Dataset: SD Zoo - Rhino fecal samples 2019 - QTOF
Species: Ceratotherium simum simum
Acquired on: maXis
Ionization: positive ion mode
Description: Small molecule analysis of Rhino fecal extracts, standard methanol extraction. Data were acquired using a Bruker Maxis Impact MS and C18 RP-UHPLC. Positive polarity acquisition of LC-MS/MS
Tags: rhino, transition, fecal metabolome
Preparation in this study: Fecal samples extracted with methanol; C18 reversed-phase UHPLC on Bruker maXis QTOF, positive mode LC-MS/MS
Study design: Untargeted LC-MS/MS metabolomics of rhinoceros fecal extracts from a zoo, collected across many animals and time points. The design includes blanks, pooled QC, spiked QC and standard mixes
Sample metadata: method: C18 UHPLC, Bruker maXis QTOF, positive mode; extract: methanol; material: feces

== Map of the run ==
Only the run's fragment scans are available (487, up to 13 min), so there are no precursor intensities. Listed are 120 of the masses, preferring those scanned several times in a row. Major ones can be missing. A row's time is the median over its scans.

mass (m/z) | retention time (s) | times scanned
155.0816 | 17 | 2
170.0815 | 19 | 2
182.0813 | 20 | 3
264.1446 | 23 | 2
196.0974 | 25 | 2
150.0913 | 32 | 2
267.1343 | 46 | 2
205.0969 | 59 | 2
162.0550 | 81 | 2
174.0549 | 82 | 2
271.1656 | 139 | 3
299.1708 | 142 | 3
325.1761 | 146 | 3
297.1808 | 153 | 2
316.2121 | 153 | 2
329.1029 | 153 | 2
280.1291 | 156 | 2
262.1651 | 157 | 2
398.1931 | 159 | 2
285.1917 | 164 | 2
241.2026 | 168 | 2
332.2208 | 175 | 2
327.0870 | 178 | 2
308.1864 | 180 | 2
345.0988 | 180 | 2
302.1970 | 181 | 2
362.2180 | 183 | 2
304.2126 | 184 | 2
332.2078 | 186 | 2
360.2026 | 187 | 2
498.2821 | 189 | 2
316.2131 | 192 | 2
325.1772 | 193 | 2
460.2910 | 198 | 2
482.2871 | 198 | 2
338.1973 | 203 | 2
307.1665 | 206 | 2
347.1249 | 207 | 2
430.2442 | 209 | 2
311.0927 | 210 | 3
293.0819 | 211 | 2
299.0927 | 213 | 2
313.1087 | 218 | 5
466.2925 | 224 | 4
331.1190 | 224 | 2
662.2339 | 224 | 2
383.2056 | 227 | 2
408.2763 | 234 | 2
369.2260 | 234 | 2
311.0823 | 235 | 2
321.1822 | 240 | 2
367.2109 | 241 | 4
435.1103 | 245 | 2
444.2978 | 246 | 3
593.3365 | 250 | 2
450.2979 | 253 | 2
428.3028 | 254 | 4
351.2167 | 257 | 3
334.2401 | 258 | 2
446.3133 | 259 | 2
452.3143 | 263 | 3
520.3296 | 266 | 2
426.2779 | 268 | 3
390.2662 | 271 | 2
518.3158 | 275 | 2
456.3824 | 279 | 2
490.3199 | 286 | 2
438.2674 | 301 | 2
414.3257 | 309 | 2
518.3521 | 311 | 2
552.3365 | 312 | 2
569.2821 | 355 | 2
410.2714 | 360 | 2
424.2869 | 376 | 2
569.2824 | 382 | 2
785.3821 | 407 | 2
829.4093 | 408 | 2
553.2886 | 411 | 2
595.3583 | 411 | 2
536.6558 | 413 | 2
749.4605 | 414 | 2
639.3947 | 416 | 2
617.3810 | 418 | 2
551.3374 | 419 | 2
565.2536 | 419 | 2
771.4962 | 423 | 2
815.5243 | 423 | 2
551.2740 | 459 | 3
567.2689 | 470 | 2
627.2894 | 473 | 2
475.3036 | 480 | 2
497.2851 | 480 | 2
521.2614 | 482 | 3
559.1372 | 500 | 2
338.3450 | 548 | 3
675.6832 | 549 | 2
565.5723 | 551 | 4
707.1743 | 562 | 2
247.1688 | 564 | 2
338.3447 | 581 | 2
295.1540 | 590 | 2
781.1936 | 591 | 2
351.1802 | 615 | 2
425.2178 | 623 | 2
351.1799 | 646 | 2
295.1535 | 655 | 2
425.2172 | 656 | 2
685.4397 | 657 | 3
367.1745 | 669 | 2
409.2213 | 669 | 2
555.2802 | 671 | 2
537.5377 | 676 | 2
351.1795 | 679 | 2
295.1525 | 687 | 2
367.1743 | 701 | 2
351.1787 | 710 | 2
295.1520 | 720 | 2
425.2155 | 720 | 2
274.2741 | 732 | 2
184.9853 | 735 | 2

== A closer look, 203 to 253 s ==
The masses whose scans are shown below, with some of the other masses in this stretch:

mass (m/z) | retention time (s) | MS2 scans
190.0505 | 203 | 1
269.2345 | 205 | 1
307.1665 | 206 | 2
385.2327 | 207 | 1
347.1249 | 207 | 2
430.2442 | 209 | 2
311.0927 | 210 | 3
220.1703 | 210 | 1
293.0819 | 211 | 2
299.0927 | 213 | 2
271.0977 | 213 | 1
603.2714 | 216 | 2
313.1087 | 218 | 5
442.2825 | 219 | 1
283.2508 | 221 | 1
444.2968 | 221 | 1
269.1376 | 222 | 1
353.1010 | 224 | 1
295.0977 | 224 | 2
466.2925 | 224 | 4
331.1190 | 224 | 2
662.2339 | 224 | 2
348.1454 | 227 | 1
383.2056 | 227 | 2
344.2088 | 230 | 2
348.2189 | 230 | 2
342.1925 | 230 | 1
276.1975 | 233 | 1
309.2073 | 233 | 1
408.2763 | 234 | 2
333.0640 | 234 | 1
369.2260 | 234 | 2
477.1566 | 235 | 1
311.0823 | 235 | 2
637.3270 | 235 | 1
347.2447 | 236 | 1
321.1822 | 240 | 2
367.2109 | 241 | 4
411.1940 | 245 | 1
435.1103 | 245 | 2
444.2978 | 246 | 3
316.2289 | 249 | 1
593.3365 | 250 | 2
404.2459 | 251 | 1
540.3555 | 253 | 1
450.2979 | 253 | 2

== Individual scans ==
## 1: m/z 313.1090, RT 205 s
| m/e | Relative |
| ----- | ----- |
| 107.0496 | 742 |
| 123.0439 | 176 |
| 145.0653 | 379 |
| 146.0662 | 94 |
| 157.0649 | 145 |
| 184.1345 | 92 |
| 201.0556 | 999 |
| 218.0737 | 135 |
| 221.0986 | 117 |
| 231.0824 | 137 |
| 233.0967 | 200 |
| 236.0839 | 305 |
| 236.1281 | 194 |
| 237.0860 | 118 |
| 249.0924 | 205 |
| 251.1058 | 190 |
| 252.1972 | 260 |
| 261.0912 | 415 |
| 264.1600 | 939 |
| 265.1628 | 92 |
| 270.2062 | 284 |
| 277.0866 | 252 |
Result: C18H17O5+; most likely C18H16O5 as [M+H]+. No structure assigned. (p = 0.73).
Fragment ions:
107.0496 C7H7O+
123.0439 C7H7O2+
145.0653 C10H9O+
157.0649 C11H9O+
201.0556 C12H9O3+
231.0824 C17H11O+
233.0967 C17H13O+ (CH4O4 lost)
249.0924 C17H13O2+ (CH2O2 + H2O lost)
251.1058 C17H15O2+ (CH2O3 lost)
277.0866 C18H13O3+ (2 H2O lost)

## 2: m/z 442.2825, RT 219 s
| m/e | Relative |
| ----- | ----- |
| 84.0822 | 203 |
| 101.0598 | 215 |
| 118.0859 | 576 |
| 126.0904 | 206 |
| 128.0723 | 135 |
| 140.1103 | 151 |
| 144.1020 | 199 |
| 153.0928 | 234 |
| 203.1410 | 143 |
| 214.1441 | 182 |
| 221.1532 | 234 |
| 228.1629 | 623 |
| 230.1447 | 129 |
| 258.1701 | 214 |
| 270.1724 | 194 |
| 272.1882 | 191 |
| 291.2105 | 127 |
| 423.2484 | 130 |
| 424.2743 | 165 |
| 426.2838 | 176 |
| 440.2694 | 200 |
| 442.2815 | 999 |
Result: Precursor loses H2O to 424.2743. Low-mass fragments fit 118.0859 C5H12NO2+, 84.0822 C5H10N+. Often a marker: 84.0822 (lysine or pipecolate immonium); isomers are possible. No formula scored well. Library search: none.

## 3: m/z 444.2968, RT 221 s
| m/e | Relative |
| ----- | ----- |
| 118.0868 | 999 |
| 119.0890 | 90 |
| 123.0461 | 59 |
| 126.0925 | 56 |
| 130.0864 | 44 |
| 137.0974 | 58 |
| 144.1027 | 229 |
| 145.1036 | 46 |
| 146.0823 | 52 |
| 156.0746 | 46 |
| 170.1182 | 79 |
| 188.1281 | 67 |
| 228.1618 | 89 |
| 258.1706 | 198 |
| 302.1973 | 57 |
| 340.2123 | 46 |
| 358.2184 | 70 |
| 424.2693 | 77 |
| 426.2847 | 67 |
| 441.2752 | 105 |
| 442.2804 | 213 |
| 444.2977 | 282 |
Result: Low-mass fragments fit 137.0974 C9H13O+, 126.0925 C7H12NO+, 118.0868 C5H12NO2+. No formula scored well. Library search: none.

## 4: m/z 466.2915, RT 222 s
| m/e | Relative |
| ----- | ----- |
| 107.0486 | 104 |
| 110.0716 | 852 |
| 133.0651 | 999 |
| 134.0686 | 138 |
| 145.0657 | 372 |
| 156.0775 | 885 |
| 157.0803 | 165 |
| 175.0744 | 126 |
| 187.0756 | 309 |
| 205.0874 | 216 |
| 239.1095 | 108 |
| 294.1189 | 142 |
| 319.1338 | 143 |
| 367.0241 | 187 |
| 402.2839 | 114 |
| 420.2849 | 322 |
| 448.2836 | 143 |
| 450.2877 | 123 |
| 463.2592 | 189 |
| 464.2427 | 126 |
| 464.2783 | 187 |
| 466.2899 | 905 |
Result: C24H40N3O6+; most likely C24H39N3O6 as [M+H]+. No structure assigned. (p = 0.74). Likely class: Carboxylic acids and derivatives. This scan alone may not settle the call.
Fragment ions:
107.0486 C7H7O+
110.0716 C5H8N3+
133.0651 C9H9O+
145.0657 C10H9O+
156.0775 C6H10N3O2+
187.0756 C12H11O2+
205.0874 C12H13O3+
420.2849 C23H38N3O4+ (CH2O2 lost)
448.2836 C24H38N3O5+ (H2O lost)
466.2899 C24H40N3O6+ precursor

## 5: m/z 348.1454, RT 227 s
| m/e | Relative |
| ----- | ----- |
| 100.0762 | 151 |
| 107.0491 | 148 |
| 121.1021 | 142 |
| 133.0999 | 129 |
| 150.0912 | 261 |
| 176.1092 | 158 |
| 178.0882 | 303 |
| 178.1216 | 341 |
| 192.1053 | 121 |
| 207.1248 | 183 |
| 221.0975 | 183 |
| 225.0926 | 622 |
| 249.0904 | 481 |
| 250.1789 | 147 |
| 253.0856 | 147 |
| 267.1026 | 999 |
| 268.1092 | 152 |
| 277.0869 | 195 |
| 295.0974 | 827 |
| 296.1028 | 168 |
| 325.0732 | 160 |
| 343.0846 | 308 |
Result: Ion formula probably C18H22NO6+. (p = 0.83).
Fragment ions:
100.0762 C5H10NO+
107.0491 C7H7O+
121.1021 C9H13+
133.0999 C10H13+
150.0912 C9H12NO+
178.1216 C11H16NO+
221.0975 C16H13O+
225.0926 C15H13O2+
249.0904 C17H13O2+
253.0856 C16H13O3+
267.1026 C17H15O3+
277.0869 C18H13O3+
295.0974 C18H15O4+ (2 H2O + NH3 lost)

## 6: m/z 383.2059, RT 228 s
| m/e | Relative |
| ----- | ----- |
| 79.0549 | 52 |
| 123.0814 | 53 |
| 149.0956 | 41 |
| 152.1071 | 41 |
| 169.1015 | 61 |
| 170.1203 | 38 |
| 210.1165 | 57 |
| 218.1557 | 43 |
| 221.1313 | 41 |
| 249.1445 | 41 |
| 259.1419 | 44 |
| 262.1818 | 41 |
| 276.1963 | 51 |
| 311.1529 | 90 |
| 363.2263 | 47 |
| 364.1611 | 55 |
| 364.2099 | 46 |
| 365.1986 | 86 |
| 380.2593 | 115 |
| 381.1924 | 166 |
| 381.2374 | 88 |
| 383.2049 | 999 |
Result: Low-mass fragments fit 169.1015 C13H13+, 79.0549 C6H7+. No formula scored well. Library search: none.

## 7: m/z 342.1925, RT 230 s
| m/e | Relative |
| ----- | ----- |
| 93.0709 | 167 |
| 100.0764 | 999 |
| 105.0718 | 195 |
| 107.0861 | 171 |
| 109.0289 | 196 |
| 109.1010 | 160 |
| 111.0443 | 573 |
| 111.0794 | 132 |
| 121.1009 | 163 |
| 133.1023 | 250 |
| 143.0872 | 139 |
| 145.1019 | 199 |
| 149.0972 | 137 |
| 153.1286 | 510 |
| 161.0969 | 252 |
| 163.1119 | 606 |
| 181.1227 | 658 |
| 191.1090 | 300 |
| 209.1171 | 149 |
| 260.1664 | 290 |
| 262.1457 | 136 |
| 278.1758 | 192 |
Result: Ion formula probably C17H28NO6+. (p = 0.57).
Fragment ions:
93.0709 C7H9+
100.0764 C5H10NO+
107.0861 C8H11+
109.0289 C6H5O2+
109.1010 C8H13+
111.0443 C6H7O2+
111.0794 C7H11O+
121.1009 C9H13+
133.1023 C10H13+
143.0872 C11H11+
145.1019 C11H13+
149.0972 C10H13O+
153.1286 C10H17O+
161.0969 C11H13O+
163.1119 C11H15O+
181.1227 C11H17O2+
209.1171 C12H17O3+
260.1664 C16H22NO2+
262.1457 C15H20NO3+
278.1758 C16H24NO3+ (CH2O2 + H2O lost)

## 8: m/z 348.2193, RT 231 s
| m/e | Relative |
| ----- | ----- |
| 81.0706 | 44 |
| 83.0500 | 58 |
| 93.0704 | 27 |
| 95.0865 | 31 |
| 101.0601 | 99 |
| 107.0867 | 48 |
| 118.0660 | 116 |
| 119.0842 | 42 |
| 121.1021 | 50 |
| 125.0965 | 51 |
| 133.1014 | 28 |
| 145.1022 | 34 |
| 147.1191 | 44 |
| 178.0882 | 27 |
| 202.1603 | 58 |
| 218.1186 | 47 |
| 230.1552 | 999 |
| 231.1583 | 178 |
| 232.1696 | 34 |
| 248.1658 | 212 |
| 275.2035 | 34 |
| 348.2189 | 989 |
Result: Composition C20H30NO4+; not identified further. (p = 0.99).
Fragment ions:
81.0706 C6H9+
83.0500 C5H7O+
101.0601 C5H9O2+
107.0867 C8H11+
118.0660 C8H8N+
121.1021 C9H13+
125.0965 C8H13O+
202.1603 C14H20N+
218.1186 C13H16NO2+
230.1552 C15H20NO+
248.1658 C15H22NO2+
348.2189 C20H30NO4+ precursor

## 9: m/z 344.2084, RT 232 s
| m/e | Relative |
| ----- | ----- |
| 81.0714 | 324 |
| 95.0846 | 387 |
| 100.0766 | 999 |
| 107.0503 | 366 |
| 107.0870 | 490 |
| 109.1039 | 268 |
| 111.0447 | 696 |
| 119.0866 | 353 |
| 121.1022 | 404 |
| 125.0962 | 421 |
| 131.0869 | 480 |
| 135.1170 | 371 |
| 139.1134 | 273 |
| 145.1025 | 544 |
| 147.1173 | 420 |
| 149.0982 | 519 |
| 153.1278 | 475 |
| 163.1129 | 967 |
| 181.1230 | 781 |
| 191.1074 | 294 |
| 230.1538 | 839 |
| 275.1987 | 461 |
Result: Composition C17H30NO6+; not identified further. This scan alone may not settle the call. (p = 0.94).
Fragment ions:
81.0714 C6H9+
95.0846 C7H11+
100.0766 C5H10NO+
107.0503 C7H7O+
107.0870 C8H11+
111.0447 C6H7O2+
119.0866 C9H11+
121.1022 C9H13+
125.0962 C8H13O+
131.0869 C10H11+
135.1170 C10H15+
145.1025 C11H13+
147.1173 C11H15+
153.1278 C10H17O+
163.1129 C11H15O+
181.1230 C11H17O2+
230.1538 C15H20NO+

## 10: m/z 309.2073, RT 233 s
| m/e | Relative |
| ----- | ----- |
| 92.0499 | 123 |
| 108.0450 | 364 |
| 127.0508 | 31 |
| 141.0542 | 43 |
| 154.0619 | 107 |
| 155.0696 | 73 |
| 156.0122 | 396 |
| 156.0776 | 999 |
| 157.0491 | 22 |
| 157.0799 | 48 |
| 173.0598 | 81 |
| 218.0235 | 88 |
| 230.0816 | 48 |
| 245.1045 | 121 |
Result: Ion formula probably C18H29O4+. This scan alone may not settle the call. (p = 0.74).
Fragment ions:
141.0542 C7H9O3+
155.0696 C8H11O3+

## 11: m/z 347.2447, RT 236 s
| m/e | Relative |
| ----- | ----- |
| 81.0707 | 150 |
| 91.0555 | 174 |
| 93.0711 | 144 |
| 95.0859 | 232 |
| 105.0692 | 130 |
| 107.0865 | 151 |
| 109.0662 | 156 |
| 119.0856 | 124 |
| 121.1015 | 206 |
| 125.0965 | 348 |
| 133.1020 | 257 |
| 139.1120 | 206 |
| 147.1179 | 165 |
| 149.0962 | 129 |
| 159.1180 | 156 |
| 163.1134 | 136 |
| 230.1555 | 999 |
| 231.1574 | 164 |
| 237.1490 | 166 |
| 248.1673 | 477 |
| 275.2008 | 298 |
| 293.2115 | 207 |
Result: C18H35O6+; most likely C18H34O6 as [M+H]+. No structure assigned. (p = 0.82). Likely class: Fatty Acyls. This scan alone may not settle the call.
Fragment ions:
81.0707 C6H9+
91.0555 C7H7+
93.0711 C7H9+
95.0859 C7H11+
105.0692 C8H9+
107.0865 C8H11+
109.0662 C7H9O+
119.0856 C9H11+
121.1015 C9H13+
125.0965 C8H13O+
133.1020 C10H13+
139.1120 C9H15O+
147.1179 C11H15+
149.0962 C10H13O+
159.1180 C12H15+
163.1134 C11H15O+
275.2008 C18H27O2+
293.2115 C18H29O3+ (3 H2O lost)

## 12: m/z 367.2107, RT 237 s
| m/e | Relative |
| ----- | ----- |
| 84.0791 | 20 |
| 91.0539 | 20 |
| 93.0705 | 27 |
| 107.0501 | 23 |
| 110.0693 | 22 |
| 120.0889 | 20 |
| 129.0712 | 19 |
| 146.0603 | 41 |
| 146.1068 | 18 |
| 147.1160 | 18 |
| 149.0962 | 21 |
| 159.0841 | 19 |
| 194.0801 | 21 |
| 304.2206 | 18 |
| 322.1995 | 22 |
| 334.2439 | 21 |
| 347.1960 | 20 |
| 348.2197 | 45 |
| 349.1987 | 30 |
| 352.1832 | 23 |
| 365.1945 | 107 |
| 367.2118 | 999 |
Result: Precursor loses H2O to 349.1987. Low-mass fragments fit 129.0712 C10H9+, 93.0705 C7H9+. No formula scored well. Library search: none.

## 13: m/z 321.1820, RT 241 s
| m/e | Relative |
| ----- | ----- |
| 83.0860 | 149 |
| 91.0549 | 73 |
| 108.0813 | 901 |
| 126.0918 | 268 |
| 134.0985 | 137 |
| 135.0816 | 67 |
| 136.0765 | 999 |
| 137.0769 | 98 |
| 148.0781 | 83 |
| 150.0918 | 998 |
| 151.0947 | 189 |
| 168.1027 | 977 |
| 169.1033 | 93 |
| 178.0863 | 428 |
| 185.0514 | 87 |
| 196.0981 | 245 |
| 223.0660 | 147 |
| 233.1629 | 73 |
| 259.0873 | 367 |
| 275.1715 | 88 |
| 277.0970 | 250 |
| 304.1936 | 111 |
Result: C17H25N2O4+; most likely C17H24N2O4 as [M+H]+. No structure assigned. (p = 0.87).
Fragment ions:
83.0860 C6H11+
91.0549 C7H7+
108.0813 C7H10N+
126.0918 C7H12NO+
135.0816 C9H11O+
136.0765 C8H10NO+
150.0918 C9H12NO+
168.1027 C9H14NO2+
178.0863 C10H12NO2+
196.0981 C10H14NO3+

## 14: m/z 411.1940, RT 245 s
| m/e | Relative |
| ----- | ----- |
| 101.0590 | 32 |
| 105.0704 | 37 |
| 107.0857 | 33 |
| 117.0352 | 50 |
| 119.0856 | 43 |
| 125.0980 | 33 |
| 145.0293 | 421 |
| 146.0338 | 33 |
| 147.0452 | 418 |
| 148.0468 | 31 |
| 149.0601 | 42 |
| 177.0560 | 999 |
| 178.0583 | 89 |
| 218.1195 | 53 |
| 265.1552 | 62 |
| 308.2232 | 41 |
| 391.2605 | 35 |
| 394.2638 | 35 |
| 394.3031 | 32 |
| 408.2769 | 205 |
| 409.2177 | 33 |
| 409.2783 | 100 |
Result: Likely COc1cc(C=CC(=O)NCCCCNC(=O)C=Cc2ccc(O)cc2)ccc1O (C23H26N2O5, [M+H]+). (p = 0.75). Likely class: Cinnamic acids and derivatives.
Fragment ions:
119.0856 C9H11+
145.0293 C9H5O2+
147.0452 C9H7O2+ coumaroyl acylium
149.0601 C9H9O2+
177.0560 C10H9O3+ feruloyl acylium
218.1195 C13H16NO2+ from *CCCCNC(=O)C=Cc1ccc(O)cc1
265.1552 C14H21N2O3+
Candidates for C23H26N2O5 [M+H]+, with the chance of each:
COc1cc(C=CC(=O)NCCCCNC(=O)C=Cc2ccc(O)cc2)ccc1O, p=0.75
something else, p=0.25

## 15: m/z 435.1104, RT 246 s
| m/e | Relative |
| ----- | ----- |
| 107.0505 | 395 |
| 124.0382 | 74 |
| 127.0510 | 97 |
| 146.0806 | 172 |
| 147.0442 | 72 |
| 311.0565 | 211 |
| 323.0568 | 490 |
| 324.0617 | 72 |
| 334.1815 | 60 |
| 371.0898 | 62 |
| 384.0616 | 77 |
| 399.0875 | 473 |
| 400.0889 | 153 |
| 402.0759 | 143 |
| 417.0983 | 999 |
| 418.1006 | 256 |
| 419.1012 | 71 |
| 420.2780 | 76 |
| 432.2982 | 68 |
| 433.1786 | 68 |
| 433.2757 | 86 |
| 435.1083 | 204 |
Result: C24H19O8+; most likely C24H18O8 as [M+H]+. No structure assigned. (p = 0.89).
Fragment ions:
107.0505 C7H7O+
147.0442 C9H7O2+
311.0565 C17H11O6+
323.0568 C18H11O6+
371.0898 C23H15O5+ (CH2O2 + H2O lost)
399.0875 C24H15O6+ (2 H2O lost)
417.0983 C24H17O7+ (H2O lost)
435.1083 C24H19O8+ precursor

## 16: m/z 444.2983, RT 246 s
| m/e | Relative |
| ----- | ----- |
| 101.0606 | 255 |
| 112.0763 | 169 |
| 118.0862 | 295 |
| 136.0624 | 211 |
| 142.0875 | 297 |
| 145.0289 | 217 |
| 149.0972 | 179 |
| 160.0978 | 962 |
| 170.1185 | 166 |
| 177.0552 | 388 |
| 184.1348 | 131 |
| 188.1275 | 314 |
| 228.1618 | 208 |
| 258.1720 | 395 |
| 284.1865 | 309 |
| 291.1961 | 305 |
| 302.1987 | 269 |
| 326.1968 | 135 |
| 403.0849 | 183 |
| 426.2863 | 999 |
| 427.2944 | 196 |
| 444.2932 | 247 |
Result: Composition C23H42NO7+; not identified further. This scan alone may not settle the call. (p = 0.94).
Fragment ions:
101.0606 C5H9O2+
112.0763 C6H10NO+
118.0862 C5H12NO2+
142.0875 C7H12NO2+
145.0289 C9H5O2+
149.0972 C10H13O+
160.0978 C7H14NO3+
170.1185 C9H16NO2+
177.0552 C10H9O3+
184.1348 C10H18NO2+
188.1275 C9H18NO3+
258.1720 C13H24NO4+
284.1865 C15H26NO4+
302.1987 C15H28NO5+
326.1968 C17H28NO5+
426.2863 C23H40NO6+ (H2O lost)
444.2932 C23H42NO7+ precursor

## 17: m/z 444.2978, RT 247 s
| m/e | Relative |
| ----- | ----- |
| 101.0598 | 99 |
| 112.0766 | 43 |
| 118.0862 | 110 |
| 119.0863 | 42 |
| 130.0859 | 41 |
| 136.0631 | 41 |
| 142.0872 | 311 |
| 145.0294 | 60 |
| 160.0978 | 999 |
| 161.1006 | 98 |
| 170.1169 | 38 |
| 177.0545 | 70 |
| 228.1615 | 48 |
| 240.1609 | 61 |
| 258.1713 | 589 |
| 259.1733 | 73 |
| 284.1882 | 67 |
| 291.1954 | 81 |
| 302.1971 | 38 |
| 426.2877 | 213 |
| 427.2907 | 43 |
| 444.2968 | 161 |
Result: Composition C23H42NO7+; not identified further. This scan alone may not settle the call. (p = 0.93).
Fragment ions:
101.0598 C5H9O2+
112.0766 C6H10NO+
118.0862 C5H12NO2+
119.0863 C9H11+
130.0859 C6H12NO2+
142.0872 C7H12NO2+
145.0294 C9H5O2+
160.0978 C7H14NO3+
177.0545 C10H9O3+
228.1615 C12H22NO3+
240.1609 C13H22NO3+
258.1713 C13H24NO4+
284.1882 C15H26NO4+
426.2877 C23H40NO6+ (H2O lost)
444.2968 C23H42NO7+ precursor

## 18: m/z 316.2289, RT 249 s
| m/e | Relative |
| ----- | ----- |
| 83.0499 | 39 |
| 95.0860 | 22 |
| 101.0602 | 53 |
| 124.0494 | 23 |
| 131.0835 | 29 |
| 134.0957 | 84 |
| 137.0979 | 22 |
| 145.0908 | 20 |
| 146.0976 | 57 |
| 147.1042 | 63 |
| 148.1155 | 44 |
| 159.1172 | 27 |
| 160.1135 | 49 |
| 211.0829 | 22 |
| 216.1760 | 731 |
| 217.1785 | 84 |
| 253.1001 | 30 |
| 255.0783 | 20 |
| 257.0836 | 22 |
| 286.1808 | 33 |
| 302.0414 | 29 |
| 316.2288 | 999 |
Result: Composition C20H30NO2+; not identified further. This scan alone may not settle the call. (p = 0.97).
Fragment ions:
83.0499 C5H7O+
101.0602 C5H9O2+
134.0957 C9H12N+
146.0976 C10H12N+
160.1135 C11H14N+
216.1760 C15H22N+
286.1808 C18H24NO2+ (C2H6 lost)
316.2288 C20H30NO2+ precursor

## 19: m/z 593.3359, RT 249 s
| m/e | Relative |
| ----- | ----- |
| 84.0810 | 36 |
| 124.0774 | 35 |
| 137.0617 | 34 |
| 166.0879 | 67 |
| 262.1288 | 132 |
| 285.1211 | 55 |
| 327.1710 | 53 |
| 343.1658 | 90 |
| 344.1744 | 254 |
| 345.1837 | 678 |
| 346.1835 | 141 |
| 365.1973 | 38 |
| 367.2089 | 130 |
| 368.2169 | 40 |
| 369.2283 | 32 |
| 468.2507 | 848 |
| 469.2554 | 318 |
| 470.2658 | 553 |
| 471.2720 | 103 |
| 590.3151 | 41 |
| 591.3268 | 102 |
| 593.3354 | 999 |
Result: [M+H]+ of C33H44N4O6; best candidate, uncertain: Urobilinogen, CCC1=C(C)C(Cc2[nH]c(Cc3[nH]c(CC4NC(=O)C(C)=C4CC)c(C)c3CCC(=O)O)c(CCC(=O)O)c2C)NC1=O. (p = 0.57). Likely class: Tetrapyrroles and derivatives.
Fragment ions:
84.0810 C5H10N+
166.0879 C9H12NO2+
262.1288 C11H20NO6+
327.1710 C19H23N2O3+
343.1658 C19H23N2O4+
344.1744 C22H22N3O+
346.1835 C23H24NO2+
368.2169 C18H30N3O5+
593.3354 C33H45N4O6+ precursor
Candidates for C33H44N4O6 [M+H]+, with the chance of each:
Urobilinogen, CCC1=C(C)C(Cc2[nH]c(Cc3[nH]c(CC4NC(=O)C(C)=C4CC)c(C)c3CCC(=O)O)c(CCC(=O)O)c2C)NC1=O, p=0.57
CCC=C(C)C(Cc1[nH]c(C=C2N=C(CC3NC(=O)C(C)=C3CC)C(C)=C2CCC(=O)O)c(CCC(=O)O)c1C)NC=O, p=0.04
CCC1=C(C)C(Cc2[nH]c(Cc3[nH]c(CC4NC(=O)C(CC)=C4C)c(C)c3CCC(=O)O)c(CCC(=O)O)c2C)NC1=O, p=0.04
something else, p=0.35

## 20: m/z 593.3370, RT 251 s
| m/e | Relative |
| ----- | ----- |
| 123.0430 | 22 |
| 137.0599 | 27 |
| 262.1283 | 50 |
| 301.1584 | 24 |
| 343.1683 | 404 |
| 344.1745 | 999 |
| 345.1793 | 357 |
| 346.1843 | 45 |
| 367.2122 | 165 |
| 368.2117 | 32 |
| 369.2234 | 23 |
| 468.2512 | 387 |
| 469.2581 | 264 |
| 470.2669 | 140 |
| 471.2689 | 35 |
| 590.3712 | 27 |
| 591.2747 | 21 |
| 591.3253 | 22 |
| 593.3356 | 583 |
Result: C33H45N4O6+; most likely C33H44N4O6 as [M+H]+. No structure assigned. (p = 0.85). Likely class: Tetrapyrroles and derivatives.
Fragment ions:
262.1283 C11H20NO6+
344.1745 C22H22N3O+
469.2581 C28H37O6+
593.3356 C33H45N4O6+ precursor
Candidates for C33H44N4O6 [M+H]+, with the chance of each:
CCC1=C(C)C(=O)NC1CC1=NC(=Cc2[nH]c(CC3NC(=O)C(CC)C3C)c(C)c2CCC(=O)O)C(CCC(=O)O)=C1C (in silico), p=0.12
CCC=C(C)C(Cc1[nH]c(C=C2N=C(CC3NC(=O)C(C)=C3CC)C(C)=C2CCC(=O)O)c(CCC(=O)O)c1C)NC=O, p=0.04
something else, p=0.84

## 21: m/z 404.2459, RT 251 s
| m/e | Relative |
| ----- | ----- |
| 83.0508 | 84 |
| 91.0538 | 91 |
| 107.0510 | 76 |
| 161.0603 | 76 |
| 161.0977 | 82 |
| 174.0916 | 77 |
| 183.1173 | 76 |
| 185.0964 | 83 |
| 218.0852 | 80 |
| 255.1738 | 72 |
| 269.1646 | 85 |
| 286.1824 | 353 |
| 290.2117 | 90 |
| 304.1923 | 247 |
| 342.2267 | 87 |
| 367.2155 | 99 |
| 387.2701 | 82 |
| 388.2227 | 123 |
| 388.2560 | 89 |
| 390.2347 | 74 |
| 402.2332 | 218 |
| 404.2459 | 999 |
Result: Ranked ion formulas (unconfirmed): C20H38NO5S+ 0.63. Top candidate: [M+H]+ of C20H37NO5S. Assuming C20H38NO5S+: assigned ions: 390.2347 C19H36NO5S+, 342.2267 C18H32NO5+, 290.2117 C18H28NO2+, 255.1738 C18H23O+, 218.0852 C9H16NO3S+, 185.0964 C13H13O+, 183.1173 C14H15+, 174.0916 C11H12NO+, 161.0977 C11H13O+, 161.0603 C10H9O2+, 91.0538 C7H7+. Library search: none.

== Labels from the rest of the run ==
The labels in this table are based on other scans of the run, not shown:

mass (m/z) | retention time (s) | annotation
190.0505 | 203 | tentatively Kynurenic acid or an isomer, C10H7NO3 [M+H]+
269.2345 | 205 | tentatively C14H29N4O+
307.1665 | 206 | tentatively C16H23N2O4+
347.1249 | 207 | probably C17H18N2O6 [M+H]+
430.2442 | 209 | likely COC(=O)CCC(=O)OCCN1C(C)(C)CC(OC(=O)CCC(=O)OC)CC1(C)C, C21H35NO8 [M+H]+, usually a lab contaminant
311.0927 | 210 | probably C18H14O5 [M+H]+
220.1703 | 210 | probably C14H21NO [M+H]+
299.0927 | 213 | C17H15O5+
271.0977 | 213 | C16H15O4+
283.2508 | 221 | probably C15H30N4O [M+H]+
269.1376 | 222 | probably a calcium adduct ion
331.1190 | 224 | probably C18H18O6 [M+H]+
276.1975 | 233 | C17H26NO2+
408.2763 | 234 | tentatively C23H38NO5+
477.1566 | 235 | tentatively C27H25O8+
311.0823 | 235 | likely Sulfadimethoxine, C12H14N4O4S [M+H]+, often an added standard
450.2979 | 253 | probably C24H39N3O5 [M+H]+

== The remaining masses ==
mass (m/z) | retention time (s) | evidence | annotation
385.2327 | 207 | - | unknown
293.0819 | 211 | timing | probably [M+H-H2O]+ of the molecule that gives 311.0927 (C18H14O5)
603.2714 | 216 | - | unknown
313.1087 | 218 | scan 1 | probably C18H16O5 [M+H]+
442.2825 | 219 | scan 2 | unknown
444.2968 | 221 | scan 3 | unknown
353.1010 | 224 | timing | probably [M+Na]+ of the molecule that gives 331.1190 (C18H18O6)
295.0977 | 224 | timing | probably [M+H-2H2O]+ of the molecule that gives 331.1190 (C18H18O6)
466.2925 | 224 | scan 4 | probably C24H39N3O6 [M+H]+
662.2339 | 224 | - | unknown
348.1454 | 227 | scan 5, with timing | probably [M+NH4]+ of the molecule that gives 331.1190 (C18H18O6)
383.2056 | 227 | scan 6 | unknown
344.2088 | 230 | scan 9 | probably C17H30NO6+
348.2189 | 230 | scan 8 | C20H30NO4+
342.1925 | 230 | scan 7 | tentatively C17H28NO6+
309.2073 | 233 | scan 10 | tentatively C18H29O4+
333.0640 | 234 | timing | probably [M+Na]+ of the molecule that gives 311.0823 (likely Sulfadimethoxine), often an added standard
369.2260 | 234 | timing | probably [M+Na]+ of the molecule that gives 347.2447 (C18H34O6)
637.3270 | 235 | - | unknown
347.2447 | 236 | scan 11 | probably C18H34O6 [M+H]+
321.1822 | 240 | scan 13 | probably C17H24N2O4 [M+H]+
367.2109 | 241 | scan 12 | unknown
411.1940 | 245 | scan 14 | likely COc1cc(C=CC(=O)NCCCCNC(=O)C=Cc2ccc(O)cc2)ccc1O, C23H26N2O5 [M+H]+
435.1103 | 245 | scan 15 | probably C24H18O8 [M+H]+
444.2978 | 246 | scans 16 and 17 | probably C23H42NO7+
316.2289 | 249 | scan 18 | probably C20H30NO2+
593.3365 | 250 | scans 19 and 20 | tentatively Urobilinogen, C33H44N4O6 [M+H]+
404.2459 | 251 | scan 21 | unknown
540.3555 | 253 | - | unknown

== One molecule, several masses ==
- At 210 s, 2 masses probably come from one molecule, C18H14O5: 311.0927 [M+H]+ and 293.0819 [M+H-H2O]+.
- At 224 s, 4 masses probably come from one molecule, C18H18O6: 331.1190 [M+H]+, 353.1010 [M+Na]+, 348.1454 [M+NH4]+ and 295.0977 [M+H-2H2O]+.
- At 235 s, 2 masses probably come from one molecule, likely Sulfadimethoxine (C12H14N4O4S), often an added standard: 311.0823 [M+H]+ and 333.0640 [M+Na]+.
- At 236 s, 2 masses probably come from one molecule, C18H34O6: 347.2447 [M+H]+ and 369.2260 [M+Na]+.